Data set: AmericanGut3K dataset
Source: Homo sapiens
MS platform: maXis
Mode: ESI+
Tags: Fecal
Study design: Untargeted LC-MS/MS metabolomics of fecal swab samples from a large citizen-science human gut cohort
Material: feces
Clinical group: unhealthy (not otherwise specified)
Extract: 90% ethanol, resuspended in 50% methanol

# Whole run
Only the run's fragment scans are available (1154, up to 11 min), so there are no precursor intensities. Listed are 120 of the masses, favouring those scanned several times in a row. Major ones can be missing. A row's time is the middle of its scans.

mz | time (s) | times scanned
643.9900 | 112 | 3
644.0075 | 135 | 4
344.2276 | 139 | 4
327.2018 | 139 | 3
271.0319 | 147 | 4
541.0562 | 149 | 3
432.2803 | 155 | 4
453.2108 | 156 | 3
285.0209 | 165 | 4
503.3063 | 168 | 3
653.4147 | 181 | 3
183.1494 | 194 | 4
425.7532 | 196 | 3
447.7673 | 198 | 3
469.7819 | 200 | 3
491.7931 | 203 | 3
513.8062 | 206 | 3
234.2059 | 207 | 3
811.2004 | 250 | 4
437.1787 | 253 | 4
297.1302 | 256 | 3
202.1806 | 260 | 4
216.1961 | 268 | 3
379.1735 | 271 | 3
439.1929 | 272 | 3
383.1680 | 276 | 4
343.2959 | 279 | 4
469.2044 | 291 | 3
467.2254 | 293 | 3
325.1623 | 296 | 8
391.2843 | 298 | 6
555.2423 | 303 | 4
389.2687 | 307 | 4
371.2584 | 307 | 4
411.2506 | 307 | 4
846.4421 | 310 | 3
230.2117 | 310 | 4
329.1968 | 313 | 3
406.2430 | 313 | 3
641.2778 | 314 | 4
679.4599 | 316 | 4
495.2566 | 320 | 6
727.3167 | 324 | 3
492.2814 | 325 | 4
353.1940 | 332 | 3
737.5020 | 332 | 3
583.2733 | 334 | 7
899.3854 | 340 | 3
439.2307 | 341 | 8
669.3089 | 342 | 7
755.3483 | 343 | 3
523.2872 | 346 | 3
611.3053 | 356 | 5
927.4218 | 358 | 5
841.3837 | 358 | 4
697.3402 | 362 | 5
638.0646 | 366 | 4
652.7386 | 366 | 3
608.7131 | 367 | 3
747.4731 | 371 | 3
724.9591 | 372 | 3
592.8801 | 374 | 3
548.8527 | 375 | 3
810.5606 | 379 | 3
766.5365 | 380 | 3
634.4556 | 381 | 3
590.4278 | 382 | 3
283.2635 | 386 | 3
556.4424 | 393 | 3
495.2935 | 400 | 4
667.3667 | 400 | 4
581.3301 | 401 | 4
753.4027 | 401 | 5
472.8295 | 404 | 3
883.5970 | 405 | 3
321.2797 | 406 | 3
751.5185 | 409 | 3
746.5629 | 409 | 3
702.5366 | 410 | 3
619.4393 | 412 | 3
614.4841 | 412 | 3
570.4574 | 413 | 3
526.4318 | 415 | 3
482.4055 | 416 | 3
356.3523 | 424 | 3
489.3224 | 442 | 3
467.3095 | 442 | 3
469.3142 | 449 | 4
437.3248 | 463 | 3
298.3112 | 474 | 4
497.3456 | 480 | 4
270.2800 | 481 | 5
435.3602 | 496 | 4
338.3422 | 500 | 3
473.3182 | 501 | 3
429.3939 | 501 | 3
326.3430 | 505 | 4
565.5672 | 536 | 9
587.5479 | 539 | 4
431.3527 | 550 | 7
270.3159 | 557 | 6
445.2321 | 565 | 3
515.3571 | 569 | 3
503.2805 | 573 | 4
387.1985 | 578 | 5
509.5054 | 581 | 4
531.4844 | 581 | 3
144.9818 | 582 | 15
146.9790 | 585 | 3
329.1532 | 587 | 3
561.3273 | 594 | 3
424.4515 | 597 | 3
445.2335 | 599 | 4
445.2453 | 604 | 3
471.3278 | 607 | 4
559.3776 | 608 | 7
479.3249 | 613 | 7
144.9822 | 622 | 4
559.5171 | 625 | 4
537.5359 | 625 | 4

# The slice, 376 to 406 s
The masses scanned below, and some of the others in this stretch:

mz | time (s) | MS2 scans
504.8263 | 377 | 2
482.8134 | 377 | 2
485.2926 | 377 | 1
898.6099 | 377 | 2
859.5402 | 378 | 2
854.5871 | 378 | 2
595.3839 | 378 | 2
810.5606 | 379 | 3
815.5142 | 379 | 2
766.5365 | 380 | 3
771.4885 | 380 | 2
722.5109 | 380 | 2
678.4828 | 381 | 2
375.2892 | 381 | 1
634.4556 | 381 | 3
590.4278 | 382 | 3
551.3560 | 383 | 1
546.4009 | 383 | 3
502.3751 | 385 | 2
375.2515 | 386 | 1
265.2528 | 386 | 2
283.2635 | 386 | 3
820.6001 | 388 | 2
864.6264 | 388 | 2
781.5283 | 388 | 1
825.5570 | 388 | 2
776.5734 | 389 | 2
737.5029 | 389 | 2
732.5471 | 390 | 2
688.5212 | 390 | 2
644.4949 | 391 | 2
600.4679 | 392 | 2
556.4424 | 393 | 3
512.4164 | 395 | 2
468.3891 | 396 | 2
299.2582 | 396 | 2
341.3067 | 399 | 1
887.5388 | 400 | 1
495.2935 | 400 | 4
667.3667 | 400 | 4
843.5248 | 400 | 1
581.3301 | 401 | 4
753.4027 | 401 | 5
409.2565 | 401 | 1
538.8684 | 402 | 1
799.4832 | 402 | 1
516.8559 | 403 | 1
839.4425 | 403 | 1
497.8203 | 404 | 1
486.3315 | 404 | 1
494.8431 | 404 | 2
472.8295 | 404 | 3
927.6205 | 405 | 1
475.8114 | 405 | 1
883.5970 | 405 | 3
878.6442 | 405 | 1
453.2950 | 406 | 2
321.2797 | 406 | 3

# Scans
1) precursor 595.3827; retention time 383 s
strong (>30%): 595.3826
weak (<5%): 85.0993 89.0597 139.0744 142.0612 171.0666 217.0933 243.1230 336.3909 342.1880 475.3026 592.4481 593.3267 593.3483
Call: Best ion formula, uncertain: C31H56NaO9+. A better scan would help confirm this.

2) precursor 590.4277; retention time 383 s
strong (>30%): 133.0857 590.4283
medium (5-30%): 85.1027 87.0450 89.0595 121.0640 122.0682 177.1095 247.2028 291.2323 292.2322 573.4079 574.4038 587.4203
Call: Ion formula C31H60NO9+; adduct and structure open. A better scan would help confirm this.

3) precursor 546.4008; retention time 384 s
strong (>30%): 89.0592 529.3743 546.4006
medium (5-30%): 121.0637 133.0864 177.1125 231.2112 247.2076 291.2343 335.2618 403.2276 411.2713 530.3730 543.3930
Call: Ion C29H56NO8+, likely [M+NH4]+ of C29H52O8; structure open. A better scan would help confirm this.
Ranked candidates for C29H52O8 [M+NH4]+: CCCCCCCCCc1ccc(OCCOCCOCCOCCOCCOCCOCCO)cc1: 0.37 | CC(C)CCCCCCc1ccc(OCCOCCOCCOCCOCCOCCOCCO)cc1: 0.07 | CCCCCCCCCc1ccccc1OCCOCCOCCOCCOCCOCCOCCO: 0.04 | none of these: 0.52
Fragment ions: 121.0637 C8H9O+ | 231.2112 C17H27+ | 529.3743 C29H53O8+ loss of NH3 | 546.4006 C29H56NO8+ (precursor)

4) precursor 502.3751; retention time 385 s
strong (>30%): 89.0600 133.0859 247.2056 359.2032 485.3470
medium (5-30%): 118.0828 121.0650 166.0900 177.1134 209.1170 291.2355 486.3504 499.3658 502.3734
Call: Best ion formula, uncertain: C27H52NO7+.
Ranked candidates for C27H48O7 [M+NH4]+: CCCCCCCCCc1ccc(OCCOCCOCCOCCOCCOCCO)cc1: 0.37 | CCCCCCCCCc1ccccc1OCCOCCOCCOCCOCCOCCO: 0.10 | none of these: 0.53
Fragment ions: 121.0650 C8H9O+ | 209.1170 C12H17O3+ | 247.2056 C17H27O+ | 485.3470 C27H49O7+ loss of NH3 | 502.3734 C27H52NO7+ (precursor)

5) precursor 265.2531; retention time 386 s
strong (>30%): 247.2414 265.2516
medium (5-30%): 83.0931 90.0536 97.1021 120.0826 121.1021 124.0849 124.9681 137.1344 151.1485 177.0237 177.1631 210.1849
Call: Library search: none. No formula scored well. Neutral losses: H2O to 247.2414. Fragments with one fitting formula: 151.1485 C11H19+.

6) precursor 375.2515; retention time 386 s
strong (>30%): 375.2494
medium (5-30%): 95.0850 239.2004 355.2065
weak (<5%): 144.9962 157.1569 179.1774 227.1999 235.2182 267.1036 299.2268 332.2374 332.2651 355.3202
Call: Best ion formula, uncertain: C21H36NaO4+. A better scan would help confirm this.

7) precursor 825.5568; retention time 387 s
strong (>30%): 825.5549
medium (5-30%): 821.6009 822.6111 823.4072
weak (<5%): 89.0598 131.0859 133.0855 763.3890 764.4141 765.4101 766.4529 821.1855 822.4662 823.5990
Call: Best ion formula, uncertain: C40H82NaO15+. Another ion of the same compound would help confirm this.

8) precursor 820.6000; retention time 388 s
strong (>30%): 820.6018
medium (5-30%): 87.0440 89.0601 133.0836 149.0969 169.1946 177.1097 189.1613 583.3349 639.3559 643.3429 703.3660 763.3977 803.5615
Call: Best ion formula, uncertain: C40H86NO15+.

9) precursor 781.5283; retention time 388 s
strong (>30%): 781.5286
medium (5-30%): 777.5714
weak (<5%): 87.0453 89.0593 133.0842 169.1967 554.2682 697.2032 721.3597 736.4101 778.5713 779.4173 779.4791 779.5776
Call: Best ion formula, uncertain: C38H78NaO14+. Another ion of the same compound would help confirm this.

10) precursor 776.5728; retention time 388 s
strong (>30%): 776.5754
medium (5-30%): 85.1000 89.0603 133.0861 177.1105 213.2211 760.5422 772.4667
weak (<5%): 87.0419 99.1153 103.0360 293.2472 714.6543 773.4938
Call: Best ion formula, uncertain: C38H82NO14+.

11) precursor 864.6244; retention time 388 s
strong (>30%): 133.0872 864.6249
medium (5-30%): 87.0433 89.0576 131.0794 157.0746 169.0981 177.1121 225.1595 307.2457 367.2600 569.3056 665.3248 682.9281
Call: Best ion formula, uncertain: C42H90NO16+. A better scan would help confirm this.

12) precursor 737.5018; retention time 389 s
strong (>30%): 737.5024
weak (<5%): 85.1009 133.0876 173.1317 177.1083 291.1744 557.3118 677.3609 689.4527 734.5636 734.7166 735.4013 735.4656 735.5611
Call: Best ion formula, uncertain: C36H74NaO13+. Another ion of the same compound would help confirm this.

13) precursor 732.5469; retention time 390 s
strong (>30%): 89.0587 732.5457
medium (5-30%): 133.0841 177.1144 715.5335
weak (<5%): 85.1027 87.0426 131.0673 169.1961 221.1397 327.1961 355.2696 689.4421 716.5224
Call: Best ion formula, uncertain: C36H78NO13+. A better scan would help confirm this.

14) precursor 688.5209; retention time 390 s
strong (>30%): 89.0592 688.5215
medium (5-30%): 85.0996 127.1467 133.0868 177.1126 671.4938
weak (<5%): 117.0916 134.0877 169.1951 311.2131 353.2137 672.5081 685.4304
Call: Ion C34H74NO12+, likely [M+NH4]+ of C34H70O12; structure open. A better scan would help confirm this.
Ranked candidates for C34H70O12 [M+NH4]+: CCCCCCCCCCCCOCCOCCOCCOCCOCCOCCOCCOCCOCCOCCOCCO: 0.31 | CCCCCCCCCOCCOCCOCCOCCOCCOCCOCCOCCOCCOCCOCCOCCC: 0.09 | CCCCCCOCCOCCOCCOCCOCCOCCOCCOCCOCCOCCOCCOCCCCCC: 0.03 | none of these: 0.57
Fragment ions: 89.0592 C4H9O2+ | 117.0916 C6H13O2+ | 169.1951 C12H25+ | 177.1126 C8H17O4+ | 671.4938 C34H71O12+ loss of NH3 | 688.5215 C34H74NO12+ (precursor)

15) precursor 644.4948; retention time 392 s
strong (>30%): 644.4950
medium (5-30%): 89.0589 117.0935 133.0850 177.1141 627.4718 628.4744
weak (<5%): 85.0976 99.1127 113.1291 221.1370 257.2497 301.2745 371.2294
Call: Best ion formula, uncertain: C32H70NO11+. A better scan would help confirm this.
Fragment ions: 89.0589 C4H9O2+ | 133.0850 C6H13O3+ | 177.1141 C11H15NO+• | 221.1370 C10H21O5+ | 301.2745 C18H37O3+ | 644.4950 C32H70NO11+ (precursor)

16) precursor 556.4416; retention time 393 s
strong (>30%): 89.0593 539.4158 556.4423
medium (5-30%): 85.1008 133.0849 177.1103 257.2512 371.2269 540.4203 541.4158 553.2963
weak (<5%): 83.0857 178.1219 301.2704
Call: Tentatively Octaethylene glycol monododecyl ether, CCCCCCCCCCCCOCCOCCOCCOCCOCCOCCOCCOCCO or a related isomer (C28H58O9, [M+NH4]+).
Fragment ions: 83.0857 C6H11+ | 85.1008 C6H13+ | 89.0593 C4H9O2+ | 133.0849 C6H13O3+ | 178.1219 C11H16NO+ | 371.2269 C16H35O9+ loss of C12H27N | 539.4158 C28H59O9+ loss of NH3 | 556.4423 C28H62NO9+ (precursor)

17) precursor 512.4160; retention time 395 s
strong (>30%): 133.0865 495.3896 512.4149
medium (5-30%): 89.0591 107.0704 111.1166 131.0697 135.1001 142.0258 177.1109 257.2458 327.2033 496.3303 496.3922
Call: Tentatively Dodecylheptaglycol, CCCCCCCCCCCCOCCOCCOCCOCCOCCOCCOCCO or a related isomer (C26H54O8, [M+NH4]+). Likely class: Organooxygen compounds.
Fragment ions: 89.0591 C4H9O2+ | 107.0704 C4H11O3+ | 111.1166 C8H15+ | 131.0697 C6H11O3+ | 133.0865 C6H13O3+ | 177.1109 C8H17O4+ | 257.2458 C16H33O2+ | 495.3896 C26H55O8+ loss of NH3 | 512.4149 C26H58NO8+ (precursor)

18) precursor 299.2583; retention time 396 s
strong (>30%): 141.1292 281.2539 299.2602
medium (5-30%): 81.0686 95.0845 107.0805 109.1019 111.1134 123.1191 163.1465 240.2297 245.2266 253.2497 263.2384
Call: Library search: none. No formula scored well. Neutral losses: 3 H2O to 245.2266. Fragments with one fitting formula: 109.1019 C8H13+, 95.0845 C7H11+.

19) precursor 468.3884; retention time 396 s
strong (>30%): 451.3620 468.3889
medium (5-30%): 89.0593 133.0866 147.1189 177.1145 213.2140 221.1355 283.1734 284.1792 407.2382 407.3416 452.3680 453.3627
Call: Ion C24H54NO7+, likely [M+NH4]+ of C24H50O7; structure open. A better scan would help confirm this.
Ranked candidates for C24H50O7 [M+NH4]+: Hexaethylene glycol monododecyl ether, CCCCCCCCCCCCOCCOCCOCCOCCOCCOCCO: 0.27 | none of these: 0.73
Fragment ions: 283.1734 C12H27O7+ loss of C12H27N | 451.3620 C24H51O7+ loss of NH3 | 468.3889 C24H54NO7+ (precursor)

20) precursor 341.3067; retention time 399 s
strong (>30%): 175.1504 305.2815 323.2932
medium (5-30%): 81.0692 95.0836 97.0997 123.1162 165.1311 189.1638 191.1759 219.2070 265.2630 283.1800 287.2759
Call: Ion formula C21H41O3+; adduct and structure open. A better scan would help confirm this.

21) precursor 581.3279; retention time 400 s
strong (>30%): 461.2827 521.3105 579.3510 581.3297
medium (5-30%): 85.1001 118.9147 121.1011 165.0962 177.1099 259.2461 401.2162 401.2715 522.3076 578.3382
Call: Best ion formula, uncertain: C31H49O10+. A better scan would help confirm this.

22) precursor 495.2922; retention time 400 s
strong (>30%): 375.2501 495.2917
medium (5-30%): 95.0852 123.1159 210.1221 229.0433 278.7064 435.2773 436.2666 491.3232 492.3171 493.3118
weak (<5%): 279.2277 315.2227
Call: Best ion formula, uncertain: C25H44NaO8+.

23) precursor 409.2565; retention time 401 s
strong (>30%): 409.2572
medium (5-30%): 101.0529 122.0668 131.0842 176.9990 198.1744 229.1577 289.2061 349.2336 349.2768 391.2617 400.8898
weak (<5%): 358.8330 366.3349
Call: Best ion formula, uncertain: C21H38NaO6+. A better scan would help confirm this.

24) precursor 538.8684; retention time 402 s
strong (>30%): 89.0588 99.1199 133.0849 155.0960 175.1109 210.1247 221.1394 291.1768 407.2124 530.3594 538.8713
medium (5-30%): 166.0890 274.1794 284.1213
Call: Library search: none. No formula scored well. Fragments with one fitting formula: 89.0588 C4H9O2+. Commonly read as 89.0588 (polyethylene glycol unit), though other structures fit.

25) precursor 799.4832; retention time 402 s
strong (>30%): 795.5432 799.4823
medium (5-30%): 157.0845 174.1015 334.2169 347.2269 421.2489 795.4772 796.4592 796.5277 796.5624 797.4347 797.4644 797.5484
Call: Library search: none. No formula scored well. Fragments with one fitting formula: 174.1015 C10H12N3+.

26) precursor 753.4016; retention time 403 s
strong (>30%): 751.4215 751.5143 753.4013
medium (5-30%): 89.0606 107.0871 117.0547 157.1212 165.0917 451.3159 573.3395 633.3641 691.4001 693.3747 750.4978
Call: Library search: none. No formula scored well. Fragments with one fitting formula: 165.0917 C10H13O2+, 117.0547 C5H9O3+.

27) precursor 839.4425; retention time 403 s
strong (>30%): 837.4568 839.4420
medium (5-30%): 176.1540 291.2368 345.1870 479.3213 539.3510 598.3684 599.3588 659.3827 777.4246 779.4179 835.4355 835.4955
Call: Best ion formula, uncertain: C41H68NaO16+. A better scan would help confirm this.
Fragment ions: 345.1870 C15H30NaO7+ | 479.3213 C24H47O9+ | 539.3510 C28H52NaO8+ | 599.3588 C28H55O13+ | 659.3827 C30H59O15+ loss of C11H9NaO | 779.4179 C39H64NaO14+ loss of C2H4O2 | 839.4420 C41H68NaO16+ (precursor)

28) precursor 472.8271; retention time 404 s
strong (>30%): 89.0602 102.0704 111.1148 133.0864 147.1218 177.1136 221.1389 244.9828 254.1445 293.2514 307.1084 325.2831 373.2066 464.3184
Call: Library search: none. No formula scored well. Fragments with one fitting formula: 133.0864 C6H13O3+, 89.0602 C4H9O2+. Commonly read as 133.0864 (polyethylene glycol unit), 89.0602 (polyethylene glycol unit), though other structures fit.

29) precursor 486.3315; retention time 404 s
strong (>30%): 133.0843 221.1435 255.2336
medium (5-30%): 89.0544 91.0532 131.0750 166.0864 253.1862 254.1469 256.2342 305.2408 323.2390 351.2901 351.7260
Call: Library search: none. No formula scored well. Fragments with one fitting formula: 91.0532 C7H7+. Commonly read as 91.0532 (benzyl or tropylium), though other structures fit.

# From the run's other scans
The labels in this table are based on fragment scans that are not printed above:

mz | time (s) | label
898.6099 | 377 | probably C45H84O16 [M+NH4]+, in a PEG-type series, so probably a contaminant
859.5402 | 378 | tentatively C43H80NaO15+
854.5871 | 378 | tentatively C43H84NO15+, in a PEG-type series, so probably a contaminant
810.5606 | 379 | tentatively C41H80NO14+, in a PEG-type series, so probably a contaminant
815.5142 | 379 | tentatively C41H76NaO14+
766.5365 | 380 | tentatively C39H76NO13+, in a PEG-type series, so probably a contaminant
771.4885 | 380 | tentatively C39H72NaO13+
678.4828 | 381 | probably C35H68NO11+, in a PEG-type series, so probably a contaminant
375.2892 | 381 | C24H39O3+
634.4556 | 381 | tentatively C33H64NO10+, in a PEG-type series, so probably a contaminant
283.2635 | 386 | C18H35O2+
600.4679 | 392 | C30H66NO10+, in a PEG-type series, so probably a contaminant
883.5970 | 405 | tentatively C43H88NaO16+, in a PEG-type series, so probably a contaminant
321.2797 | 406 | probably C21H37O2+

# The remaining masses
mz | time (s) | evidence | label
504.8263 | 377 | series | probably an ethoxylated polymer, one of a series with steps of C2H4O
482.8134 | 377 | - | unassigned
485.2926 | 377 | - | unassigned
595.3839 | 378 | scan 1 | tentatively C31H56NaO9+
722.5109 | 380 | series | probably an ethoxylated polymer, one of a series with steps of C2H4O
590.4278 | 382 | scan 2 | probably C31H60NO9+, in a PEG-type series, so probably a contaminant
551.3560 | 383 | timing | probably [M+Na]+ of the molecule that gives 546.4009 (C29H52O8), in a PEG-type series, so probably a contaminant
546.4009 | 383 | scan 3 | probably C29H52O8 [M+NH4]+, in a PEG-type series, so probably a contaminant
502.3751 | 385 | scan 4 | tentatively C27H52NO7+, in a PEG-type series, so probably a contaminant
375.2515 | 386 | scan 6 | tentatively C21H36NaO4+
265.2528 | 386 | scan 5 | unassigned
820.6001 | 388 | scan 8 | tentatively C40H86NO15+, in a PEG-type series, so probably a contaminant
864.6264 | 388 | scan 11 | tentatively C42H90NO16+, in a PEG-type series, so probably a contaminant
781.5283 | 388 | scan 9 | tentatively C38H78NaO14+
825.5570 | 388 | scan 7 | tentatively C40H82NaO15+
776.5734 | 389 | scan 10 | tentatively C38H82NO14+, in a PEG-type series, so probably a contaminant
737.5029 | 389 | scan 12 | tentatively C36H74NaO13+
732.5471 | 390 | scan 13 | tentatively C36H78NO13+, in a PEG-type series, so probably a contaminant
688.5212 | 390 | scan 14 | probably C34H70O12 [M+NH4]+, in a PEG-type series, so probably a contaminant
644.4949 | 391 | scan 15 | tentatively C32H70NO11+, in a PEG-type series, so probably a contaminant
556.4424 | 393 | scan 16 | tentatively Octaethylene glycol monododecyl ether or an isomer, C28H58O9 [M+NH4]+, usually a lab contaminant
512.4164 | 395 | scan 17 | tentatively Dodecylheptaglycol or an isomer, C26H54O8 [M+NH4]+, usually a lab contaminant
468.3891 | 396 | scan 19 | probably C24H50O7 [M+NH4]+, in a PEG-type series, so probably a contaminant
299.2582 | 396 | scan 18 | unassigned
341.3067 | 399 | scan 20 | probably C21H41O3+
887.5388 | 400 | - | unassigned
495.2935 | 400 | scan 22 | tentatively C25H44NaO8+
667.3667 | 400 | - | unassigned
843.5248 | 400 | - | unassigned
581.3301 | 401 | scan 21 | tentatively C31H49O10+
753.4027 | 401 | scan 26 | unassigned
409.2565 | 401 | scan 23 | tentatively C21H38NaO6+
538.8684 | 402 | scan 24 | unassigned
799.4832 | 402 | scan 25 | unassigned
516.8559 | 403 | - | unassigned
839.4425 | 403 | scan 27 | tentatively C41H68NaO16+
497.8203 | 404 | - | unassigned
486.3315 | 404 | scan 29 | unassigned
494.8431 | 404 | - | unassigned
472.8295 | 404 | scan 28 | unassigned
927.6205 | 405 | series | probably an ethoxylated polymer, one of a series with steps of C2H4O
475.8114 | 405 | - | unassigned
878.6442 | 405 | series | probably an ethoxylated polymer, one of a series with steps of C2H4O
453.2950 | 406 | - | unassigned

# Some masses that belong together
- At 383 s, 2 masses probably come from one molecule, C29H52O8, in a PEG-type series, so probably a contaminant: 546.4009 [M+NH4]+ and 551.3560 [M+Na]+.